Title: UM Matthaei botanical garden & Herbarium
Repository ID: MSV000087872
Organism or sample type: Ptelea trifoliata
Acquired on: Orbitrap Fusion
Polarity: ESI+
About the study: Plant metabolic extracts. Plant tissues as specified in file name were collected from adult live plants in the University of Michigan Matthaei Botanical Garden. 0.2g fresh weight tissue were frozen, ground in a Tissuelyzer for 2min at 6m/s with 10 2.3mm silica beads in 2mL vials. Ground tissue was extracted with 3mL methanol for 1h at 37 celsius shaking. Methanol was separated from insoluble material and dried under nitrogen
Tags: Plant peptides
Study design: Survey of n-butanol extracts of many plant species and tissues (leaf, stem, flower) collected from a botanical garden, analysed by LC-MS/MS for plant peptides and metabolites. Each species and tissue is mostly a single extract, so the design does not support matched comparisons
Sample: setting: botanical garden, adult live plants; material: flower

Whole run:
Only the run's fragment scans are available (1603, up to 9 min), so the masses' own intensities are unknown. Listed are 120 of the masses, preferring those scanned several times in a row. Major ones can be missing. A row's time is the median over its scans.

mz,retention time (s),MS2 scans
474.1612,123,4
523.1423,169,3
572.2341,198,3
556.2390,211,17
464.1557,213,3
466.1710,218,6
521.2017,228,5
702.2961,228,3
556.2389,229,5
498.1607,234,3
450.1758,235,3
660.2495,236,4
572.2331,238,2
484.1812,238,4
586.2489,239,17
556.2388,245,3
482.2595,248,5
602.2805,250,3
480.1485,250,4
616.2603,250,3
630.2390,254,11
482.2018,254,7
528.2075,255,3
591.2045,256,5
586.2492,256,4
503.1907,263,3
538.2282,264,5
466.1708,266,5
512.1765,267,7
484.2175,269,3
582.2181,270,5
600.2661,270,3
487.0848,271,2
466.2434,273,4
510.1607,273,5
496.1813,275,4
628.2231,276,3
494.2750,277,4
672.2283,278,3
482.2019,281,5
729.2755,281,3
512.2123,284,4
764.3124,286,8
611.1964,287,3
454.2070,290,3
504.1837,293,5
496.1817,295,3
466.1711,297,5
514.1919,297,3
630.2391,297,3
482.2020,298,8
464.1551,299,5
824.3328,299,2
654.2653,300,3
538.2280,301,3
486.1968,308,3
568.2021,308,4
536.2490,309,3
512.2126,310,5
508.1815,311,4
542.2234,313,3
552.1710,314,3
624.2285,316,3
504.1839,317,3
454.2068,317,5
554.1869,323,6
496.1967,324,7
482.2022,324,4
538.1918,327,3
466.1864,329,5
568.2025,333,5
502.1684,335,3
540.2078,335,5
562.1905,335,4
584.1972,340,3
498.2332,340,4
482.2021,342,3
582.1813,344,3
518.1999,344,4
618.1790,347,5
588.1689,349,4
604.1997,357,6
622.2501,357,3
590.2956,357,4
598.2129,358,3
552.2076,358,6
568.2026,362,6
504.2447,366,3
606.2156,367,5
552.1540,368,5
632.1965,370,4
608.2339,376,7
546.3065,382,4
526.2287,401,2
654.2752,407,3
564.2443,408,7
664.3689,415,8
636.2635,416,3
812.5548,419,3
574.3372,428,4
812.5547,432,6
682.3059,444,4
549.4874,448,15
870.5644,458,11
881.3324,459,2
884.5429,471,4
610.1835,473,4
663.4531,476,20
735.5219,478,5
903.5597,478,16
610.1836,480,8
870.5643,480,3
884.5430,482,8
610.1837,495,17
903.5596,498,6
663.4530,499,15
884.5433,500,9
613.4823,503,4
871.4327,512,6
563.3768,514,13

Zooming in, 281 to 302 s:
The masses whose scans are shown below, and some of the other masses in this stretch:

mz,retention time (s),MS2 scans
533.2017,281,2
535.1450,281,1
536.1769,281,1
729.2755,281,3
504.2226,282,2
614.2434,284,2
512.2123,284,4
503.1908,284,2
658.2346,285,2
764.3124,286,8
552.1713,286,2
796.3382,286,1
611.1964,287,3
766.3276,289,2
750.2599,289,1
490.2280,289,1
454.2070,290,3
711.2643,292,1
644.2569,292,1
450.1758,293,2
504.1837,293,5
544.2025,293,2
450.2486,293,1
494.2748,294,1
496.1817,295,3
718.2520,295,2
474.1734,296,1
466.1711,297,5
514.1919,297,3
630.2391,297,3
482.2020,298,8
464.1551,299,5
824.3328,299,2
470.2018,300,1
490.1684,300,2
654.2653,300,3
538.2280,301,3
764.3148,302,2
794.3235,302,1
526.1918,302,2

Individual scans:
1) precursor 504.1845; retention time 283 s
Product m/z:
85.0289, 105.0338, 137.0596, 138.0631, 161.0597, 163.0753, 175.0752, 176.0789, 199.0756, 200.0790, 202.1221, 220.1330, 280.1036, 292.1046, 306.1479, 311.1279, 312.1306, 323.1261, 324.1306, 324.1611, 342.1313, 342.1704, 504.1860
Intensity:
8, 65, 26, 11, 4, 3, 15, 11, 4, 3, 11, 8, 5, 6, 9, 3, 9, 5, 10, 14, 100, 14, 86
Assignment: Likely formula C23H31NO10 ([M+Na]+, ion C23H31NNaO10+). A better scan would help confirm this. Confidence 0.72.
Peak formulas, by exact mass:
504.1860 precursor
342.1704 C20H24NO4+ (C3H7NaO6 lost)
342.1313 C17H21NNaO5+ (C6H10O5 lost)
324.1611 C20H22NO3+
324.1306 C12H22NO9+ (C11H9NaO lost)
323.1261 C18H20NaO4+ (C5H11NO6 lost)
312.1306 C11H22NO9+ (C12H9NaO lost)
280.1036 C10H18NO8+
220.1330 C13H18NO2+
202.1221 C13H16NO+
199.0756 C13H11O2+
175.0752 C11H11O2+
137.0596 C8H9O2+
105.0338 C7H5O+
85.0289 C4H5O2+

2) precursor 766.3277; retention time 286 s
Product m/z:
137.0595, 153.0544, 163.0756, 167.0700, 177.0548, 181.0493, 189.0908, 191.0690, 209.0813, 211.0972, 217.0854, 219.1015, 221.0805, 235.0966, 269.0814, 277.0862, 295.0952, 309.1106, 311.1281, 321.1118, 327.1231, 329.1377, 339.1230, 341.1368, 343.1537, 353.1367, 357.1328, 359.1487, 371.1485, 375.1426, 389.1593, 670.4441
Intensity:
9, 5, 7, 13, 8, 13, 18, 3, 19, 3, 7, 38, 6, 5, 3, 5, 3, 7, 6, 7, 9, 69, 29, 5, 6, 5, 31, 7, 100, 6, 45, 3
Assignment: Likely formula C37H48O16 ([M+NH4]+, ion C37H52NO16+). Confidence 0.96.
Peak formulas, by exact mass:
389.1593 C21H25O7+
375.1426 C20H23O7+
371.1485 C21H23O6+
359.1487 C20H23O6+
357.1328 C20H21O6+
353.1367 C21H21O5+
343.1537 C20H23O5+
341.1368 C20H21O5+
339.1230 C20H19O5+
329.1377 C19H21O5+
327.1231 C19H19O5+
321.1118 C20H17O4+
311.1281 C19H19O4+
309.1106 C19H17O4+
277.0862 C18H13O3+
235.0966 C13H15O4+
221.0805 C12H13O4+
219.1015 C13H15O3+
217.0854 C13H13O3+
209.0813 C11H13O4+
189.0908 C12H13O2+
181.0493 C9H9O4+
177.0548 C10H9O3+
167.0700 C9H11O3+
163.0756 C10H11O2+
153.0544 C8H9O3+
137.0595 C8H9O2+

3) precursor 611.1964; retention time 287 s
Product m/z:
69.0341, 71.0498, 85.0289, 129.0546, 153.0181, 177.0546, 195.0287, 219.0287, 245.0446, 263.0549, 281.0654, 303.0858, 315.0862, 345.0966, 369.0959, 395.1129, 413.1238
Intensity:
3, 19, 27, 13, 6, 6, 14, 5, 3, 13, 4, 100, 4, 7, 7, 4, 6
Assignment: Putatively Hesperidin (C28H34O15, [M+H]+): COc1ccc(C2CC(=O)c3c(O)cc(OC4OC(COC5OC(C)C(O)C(O)C5O)C(O)C(O)C4O)cc3O2)cc1O The spectrum does not separate it from Neohesperidin (COc1ccc(C2CC(=O)c3c(O)cc(OC4OC(CO)C(O)C(O)C4OC4OC(C)C(O)C(O)C4O)cc3O2)cc1O). Belongs to Phenylpropanoids and polyketides > Flavonoids.
Peak formulas, by exact mass:
413.1238 C22H21O8+ (C6H14O7 lost)
369.0959 C20H17O7+
345.0966 C18H17O7+
315.0862 C17H15O6+
303.0858 C16H15O6+
281.0654 C13H13O7+
263.0549 C13H11O6+
245.0446 C13H9O5+
219.0287 C11H7O5+
195.0287 C9H7O5+
177.0546 C10H9O3+
153.0181 C7H5O4+
129.0546 C6H9O3+
85.0289 C4H5O2+
71.0498 C4H7O+
69.0341 C4H5O+

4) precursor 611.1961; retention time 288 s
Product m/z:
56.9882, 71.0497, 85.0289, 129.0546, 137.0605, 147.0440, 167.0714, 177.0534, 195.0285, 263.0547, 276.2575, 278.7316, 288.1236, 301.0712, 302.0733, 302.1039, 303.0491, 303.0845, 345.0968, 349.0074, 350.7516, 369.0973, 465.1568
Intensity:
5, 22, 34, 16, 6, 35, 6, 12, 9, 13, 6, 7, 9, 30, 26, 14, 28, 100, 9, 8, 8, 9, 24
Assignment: Ion formula C28H35O15+; adduct and structure open. Confidence 1.00. Class: Flavonoids.
Peak formulas, by exact mass:
465.1568 C26H25O8+
369.0973 C20H17O7+
345.0968 C18H17O7+
303.0491 C15H11O7+
301.0712 C16H13O6+
263.0547 C13H11O6+
195.0285 C9H7O5+
147.0440 C9H7O2+
137.0605 C8H9O2+
129.0546 C6H9O3+
85.0289 C4H5O2+
71.0497 C4H7O+

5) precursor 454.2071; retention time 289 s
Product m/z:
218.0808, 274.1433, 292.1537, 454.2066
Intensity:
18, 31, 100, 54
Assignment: Tentative composition C22H32NO9+. Confidence 0.57.
Peak formulas, by exact mass:
454.2066 precursor
292.1537 C16H22NO4+ (C6H10O5 lost)
274.1433 C16H20NO3+ (C6H12O6 lost)
218.0808 C12H12NO3+

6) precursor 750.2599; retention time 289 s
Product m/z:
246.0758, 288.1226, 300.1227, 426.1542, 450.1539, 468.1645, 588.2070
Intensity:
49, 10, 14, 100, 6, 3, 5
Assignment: Tentative composition C35H44NO17+. Confidence 0.81.
Peak formulas, by exact mass:
588.2070 C29H34NO12+ (C6H10O5 lost)
450.1539 C25H24NO7+
426.1542 C23H24NO7+
300.1227 C17H18NO4+
288.1226 C16H18NO4+
246.0758 C13H12NO4+

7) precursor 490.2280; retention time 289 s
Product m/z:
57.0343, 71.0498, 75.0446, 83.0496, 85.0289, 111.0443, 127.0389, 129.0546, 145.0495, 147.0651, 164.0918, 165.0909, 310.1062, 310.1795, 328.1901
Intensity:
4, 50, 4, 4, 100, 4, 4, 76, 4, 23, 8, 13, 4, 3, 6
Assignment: [M+NH4]+ of C22H32O11; a weak lead is Eugenol rutinoside, C=CCc1ccc(OC2OC(COC3OC(C)C(O)C(O)C3O)C(O)C(O)C2O)c(OC)c1 or something close to it. Confidence 0.52.
Peak formulas, by exact mass:
328.1901 C20H26NO3+
165.0909 C10H13O2+
164.0918 C6H14NO4+
147.0651 C6H11O4+
145.0495 C6H9O4+
129.0546 C6H9O3+
127.0389 C6H7O3+
85.0289 C4H5O2+
83.0496 C5H7O+
71.0498 C4H7O+
57.0343 C3H5O+
Chance of each structure for C22H32O11 [M+NH4]+:
Eugenol rutinoside, C=CCc1ccc(OC2OC(COC3OC(C)C(O)C(O)C3O)C(O)C(O)C2O)c(OC)c1: 35%
none of these: 65%

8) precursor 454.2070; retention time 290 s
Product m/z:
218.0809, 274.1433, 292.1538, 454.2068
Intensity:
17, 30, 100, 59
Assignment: Tentative composition C22H32NO9+. Confidence 0.57.
Peak formulas, by exact mass:
454.2068 precursor
292.1538 C16H22NO4+ (C6H10O5 lost)
274.1433 C16H20NO3+ (C6H12O6 lost)
218.0809 C12H12NO3+

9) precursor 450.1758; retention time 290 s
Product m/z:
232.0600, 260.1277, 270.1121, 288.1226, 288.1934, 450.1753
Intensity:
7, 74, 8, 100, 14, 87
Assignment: Tentative composition C22H28NO9+. Confidence 0.66.
Peak formulas, by exact mass:
450.1753 precursor
288.1226 C16H18NO4+ (C6H10O5 lost)
270.1121 C16H16NO3+ (C6H12O6 lost)
260.1277 C15H18NO3+ (C7H10O6 lost)
232.0600 C12H10NO4+

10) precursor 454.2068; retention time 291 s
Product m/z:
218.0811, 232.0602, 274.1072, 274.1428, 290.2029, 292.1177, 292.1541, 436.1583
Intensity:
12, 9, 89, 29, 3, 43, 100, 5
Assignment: Losses from the precursor: C6H10O5 to 292.1541, C6H12O6 to 274.1428. Formula candidates: C22H32NO9+ 0.77. Under C22H32NO9+: assigned product ions: 292.1541 C16H22NO4+, 292.1177 C15H18NO5+, 274.1428 C16H20NO3+, 274.1072 C15H16NO4+, 232.0602 C12H10NO4+, 218.0811 C12H12NO3+.

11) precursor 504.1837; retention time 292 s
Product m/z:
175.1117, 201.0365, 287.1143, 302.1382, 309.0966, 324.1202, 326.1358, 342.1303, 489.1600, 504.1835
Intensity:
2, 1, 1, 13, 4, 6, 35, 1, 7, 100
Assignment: Likely formula C23H31NO10 ([M+Na]+, ion C23H31NNaO10+). Confidence 0.86.
Peak formulas, by exact mass:
504.1835 precursor
489.1600 C22H28NNaO10+•
326.1358 C17H21NNaO4+ (C6H10O6 lost)
324.1202 C17H19NNaO4+ (C6H12O6 lost)
309.0966 C15H17O7+ (C8H14NNaO3 lost)
302.1382 C17H20NO4+
175.1117 C12H15O+

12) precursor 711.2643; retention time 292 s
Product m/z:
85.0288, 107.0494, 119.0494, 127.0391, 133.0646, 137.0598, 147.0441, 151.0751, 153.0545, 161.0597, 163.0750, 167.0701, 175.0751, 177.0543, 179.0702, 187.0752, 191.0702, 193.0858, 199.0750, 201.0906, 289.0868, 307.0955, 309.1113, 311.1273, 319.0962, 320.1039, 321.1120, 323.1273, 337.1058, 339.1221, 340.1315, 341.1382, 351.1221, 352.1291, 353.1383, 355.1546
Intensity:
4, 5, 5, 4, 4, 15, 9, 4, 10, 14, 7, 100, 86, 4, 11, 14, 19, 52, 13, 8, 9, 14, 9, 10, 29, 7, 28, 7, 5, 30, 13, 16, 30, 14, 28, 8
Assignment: Tentative composition C37H43O14+. Confidence 0.88.
Peak formulas, by exact mass:
355.1546 C21H23O5+
353.1383 C21H21O5+
352.1291 C21H20O5+•
351.1221 C21H19O5+
341.1382 C20H21O5+
340.1315 C20H20O5+•
339.1221 C20H19O5+
337.1058 C20H17O5+
323.1273 C20H19O4+
321.1120 C20H17O4+
319.0962 C20H15O4+
311.1273 C19H19O4+
309.1113 C19H17O4+
307.0955 C19H15O4+
289.0868 C19H13O3+
201.0906 C13H13O2+
199.0750 C13H11O2+
193.0858 C11H13O3+
191.0702 C11H11O3+
187.0752 C12H11O2+
179.0702 C10H11O3+
177.0543 C10H9O3+
175.0751 C11H11O2+
167.0701 C9H11O3+
163.0750 C10H11O2+
161.0597 C10H9O2+
153.0545 C8H9O3+
151.0751 C9H11O2+
147.0441 C9H7O2+
137.0598 C8H9O2+
133.0646 C9H9O+
127.0391 C6H7O3+
119.0494 C8H7O+
107.0494 C7H7O+
85.0288 C4H5O2+

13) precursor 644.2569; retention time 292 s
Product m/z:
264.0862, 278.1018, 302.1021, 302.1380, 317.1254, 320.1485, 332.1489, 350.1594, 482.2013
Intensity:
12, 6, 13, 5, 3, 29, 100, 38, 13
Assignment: Formula candidates: C29H42NO15+ 0.52. The first would be C29H38O15 as [M+NH4]+. Under C29H42NO15+: peaks explained: 482.2013 C23H32NO10+, 350.1594 C18H24NO6+, 332.1489 C18H22NO5+, 320.1485 C17H22NO5+, 302.1380 C17H20NO4+, 302.1021 C16H16NO5+, 278.1018 C14H16NO5+, 264.0862 C13H14NO5+.

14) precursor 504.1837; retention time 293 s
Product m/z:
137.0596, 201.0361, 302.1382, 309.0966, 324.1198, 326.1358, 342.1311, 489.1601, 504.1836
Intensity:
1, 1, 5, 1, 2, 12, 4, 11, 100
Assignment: Likely formula C23H31NO10 ([M+Na]+, ion C23H31NNaO10+). Confidence 0.86.
Peak formulas, by exact mass:
504.1836 precursor
489.1601 C22H28NNaO10+•
342.1311 C17H21NNaO5+ (C6H10O5 lost)
326.1358 C17H21NNaO4+ (C6H10O6 lost)
324.1198 C17H19NNaO4+ (C6H12O6 lost)
309.0966 C15H17O7+ (C8H14NNaO3 lost)
302.1382 C17H20NO4+
201.0361 C6H10NaO6+
137.0596 C8H9O2+

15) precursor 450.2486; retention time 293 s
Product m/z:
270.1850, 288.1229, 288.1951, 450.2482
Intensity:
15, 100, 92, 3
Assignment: Tentative composition C24H36NO7+. Confidence 0.85.
Peak formulas, by exact mass:
450.2482 precursor
288.1951 C18H26NO2+ (C6H10O5 lost)
288.1229 C16H18NO4+ (C8H18O3 lost)
270.1850 C18H24NO+ (C6H12O6 lost)

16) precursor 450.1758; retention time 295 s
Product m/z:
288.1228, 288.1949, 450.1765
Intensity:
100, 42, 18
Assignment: Tentative composition C22H28NO9+. Confidence 0.83.
Peak formulas, by exact mass:
450.1765 precursor
288.1949 C18H26NO2+ (C4H2O7 lost)
288.1228 C16H18NO4+ (C6H10O5 lost)

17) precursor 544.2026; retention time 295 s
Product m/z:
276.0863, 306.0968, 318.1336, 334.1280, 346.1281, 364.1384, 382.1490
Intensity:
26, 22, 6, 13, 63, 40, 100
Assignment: Ion formula C24H34NO13+; adduct and structure open. Confidence 0.92.
Peak formulas, by exact mass:
382.1490 C18H24NO8+ (C6H10O5 lost)
364.1384 C18H22NO7+ (C6H12O6 lost)
346.1281 C18H20NO6+ (C6H14O7 lost)
334.1280 C17H20NO6+
318.1336 C17H20NO5+
306.0968 C15H16NO6+
276.0863 C14H14NO5+

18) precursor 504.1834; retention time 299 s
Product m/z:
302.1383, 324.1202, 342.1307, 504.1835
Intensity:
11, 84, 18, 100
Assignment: Likely formula C23H31NO10 ([M+Na]+, ion C23H31NNaO10+). Confidence 0.97.
Peak formulas, by exact mass:
504.1835 precursor
342.1307 C17H21NNaO5+ (C6H10O5 lost)
324.1202 C17H19NNaO4+ (C6H12O6 lost)
302.1383 C17H20NO4+

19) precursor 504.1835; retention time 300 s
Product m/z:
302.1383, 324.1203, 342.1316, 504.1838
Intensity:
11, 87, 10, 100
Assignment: Likely formula C23H31NO10 ([M+Na]+, ion C23H31NNaO10+). Confidence 0.97.
Peak formulas, by exact mass:
504.1838 precursor
342.1316 C17H21NNaO5+ (C6H10O5 lost)
324.1203 C17H19NNaO4+ (C6H12O6 lost)
302.1383 C17H20NO4+

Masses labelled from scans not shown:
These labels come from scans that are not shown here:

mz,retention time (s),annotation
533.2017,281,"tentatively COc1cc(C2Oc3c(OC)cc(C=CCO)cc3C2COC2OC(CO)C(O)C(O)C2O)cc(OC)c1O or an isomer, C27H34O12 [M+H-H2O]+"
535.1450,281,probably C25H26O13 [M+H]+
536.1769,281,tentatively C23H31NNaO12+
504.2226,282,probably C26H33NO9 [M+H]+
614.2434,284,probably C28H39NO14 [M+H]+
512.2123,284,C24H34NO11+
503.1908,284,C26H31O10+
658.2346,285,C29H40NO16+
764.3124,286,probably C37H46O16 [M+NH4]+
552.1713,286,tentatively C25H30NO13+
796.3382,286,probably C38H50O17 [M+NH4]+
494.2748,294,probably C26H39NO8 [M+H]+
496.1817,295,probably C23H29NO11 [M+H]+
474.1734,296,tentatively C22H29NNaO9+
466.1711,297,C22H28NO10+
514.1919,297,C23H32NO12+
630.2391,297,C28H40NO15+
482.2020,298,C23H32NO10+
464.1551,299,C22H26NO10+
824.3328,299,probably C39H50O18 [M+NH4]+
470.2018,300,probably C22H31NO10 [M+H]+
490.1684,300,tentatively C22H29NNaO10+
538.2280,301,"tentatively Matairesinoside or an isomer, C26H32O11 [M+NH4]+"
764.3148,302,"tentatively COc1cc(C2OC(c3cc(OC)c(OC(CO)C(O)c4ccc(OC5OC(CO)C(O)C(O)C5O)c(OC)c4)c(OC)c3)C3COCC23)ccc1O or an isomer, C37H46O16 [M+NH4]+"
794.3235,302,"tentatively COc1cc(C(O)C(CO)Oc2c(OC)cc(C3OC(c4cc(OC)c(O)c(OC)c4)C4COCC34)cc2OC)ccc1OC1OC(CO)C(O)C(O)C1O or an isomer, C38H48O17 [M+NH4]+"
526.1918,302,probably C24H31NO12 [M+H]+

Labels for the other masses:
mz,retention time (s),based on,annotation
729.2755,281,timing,probably [M+H-H2O]+ of the molecule that gives 764.3124 (C37H46O16)
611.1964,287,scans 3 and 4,"putatively Hesperidin or an isomer, C28H34O15 [M+H]+"
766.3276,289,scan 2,probably C37H48O16 [M+NH4]+
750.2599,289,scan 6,tentatively C35H44NO17+
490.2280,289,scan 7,"tentatively Eugenol rutinoside or an isomer, C22H32O11 [M+NH4]+"
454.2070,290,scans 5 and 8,tentatively C22H32NO9+
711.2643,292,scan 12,tentatively C37H43O14+
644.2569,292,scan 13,unknown
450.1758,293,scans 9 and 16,tentatively C22H28NO9+
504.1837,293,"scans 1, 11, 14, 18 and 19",probably C23H31NO10 [M+Na]+
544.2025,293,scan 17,C24H34NO13+
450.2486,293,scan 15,tentatively C24H36NO7+
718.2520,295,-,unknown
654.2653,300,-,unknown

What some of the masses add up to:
- At 286 s, 2 masses probably come from one molecule, C37H46O16: 764.3124 [M+NH4]+ and 729.2755 [M+H-H2O]+.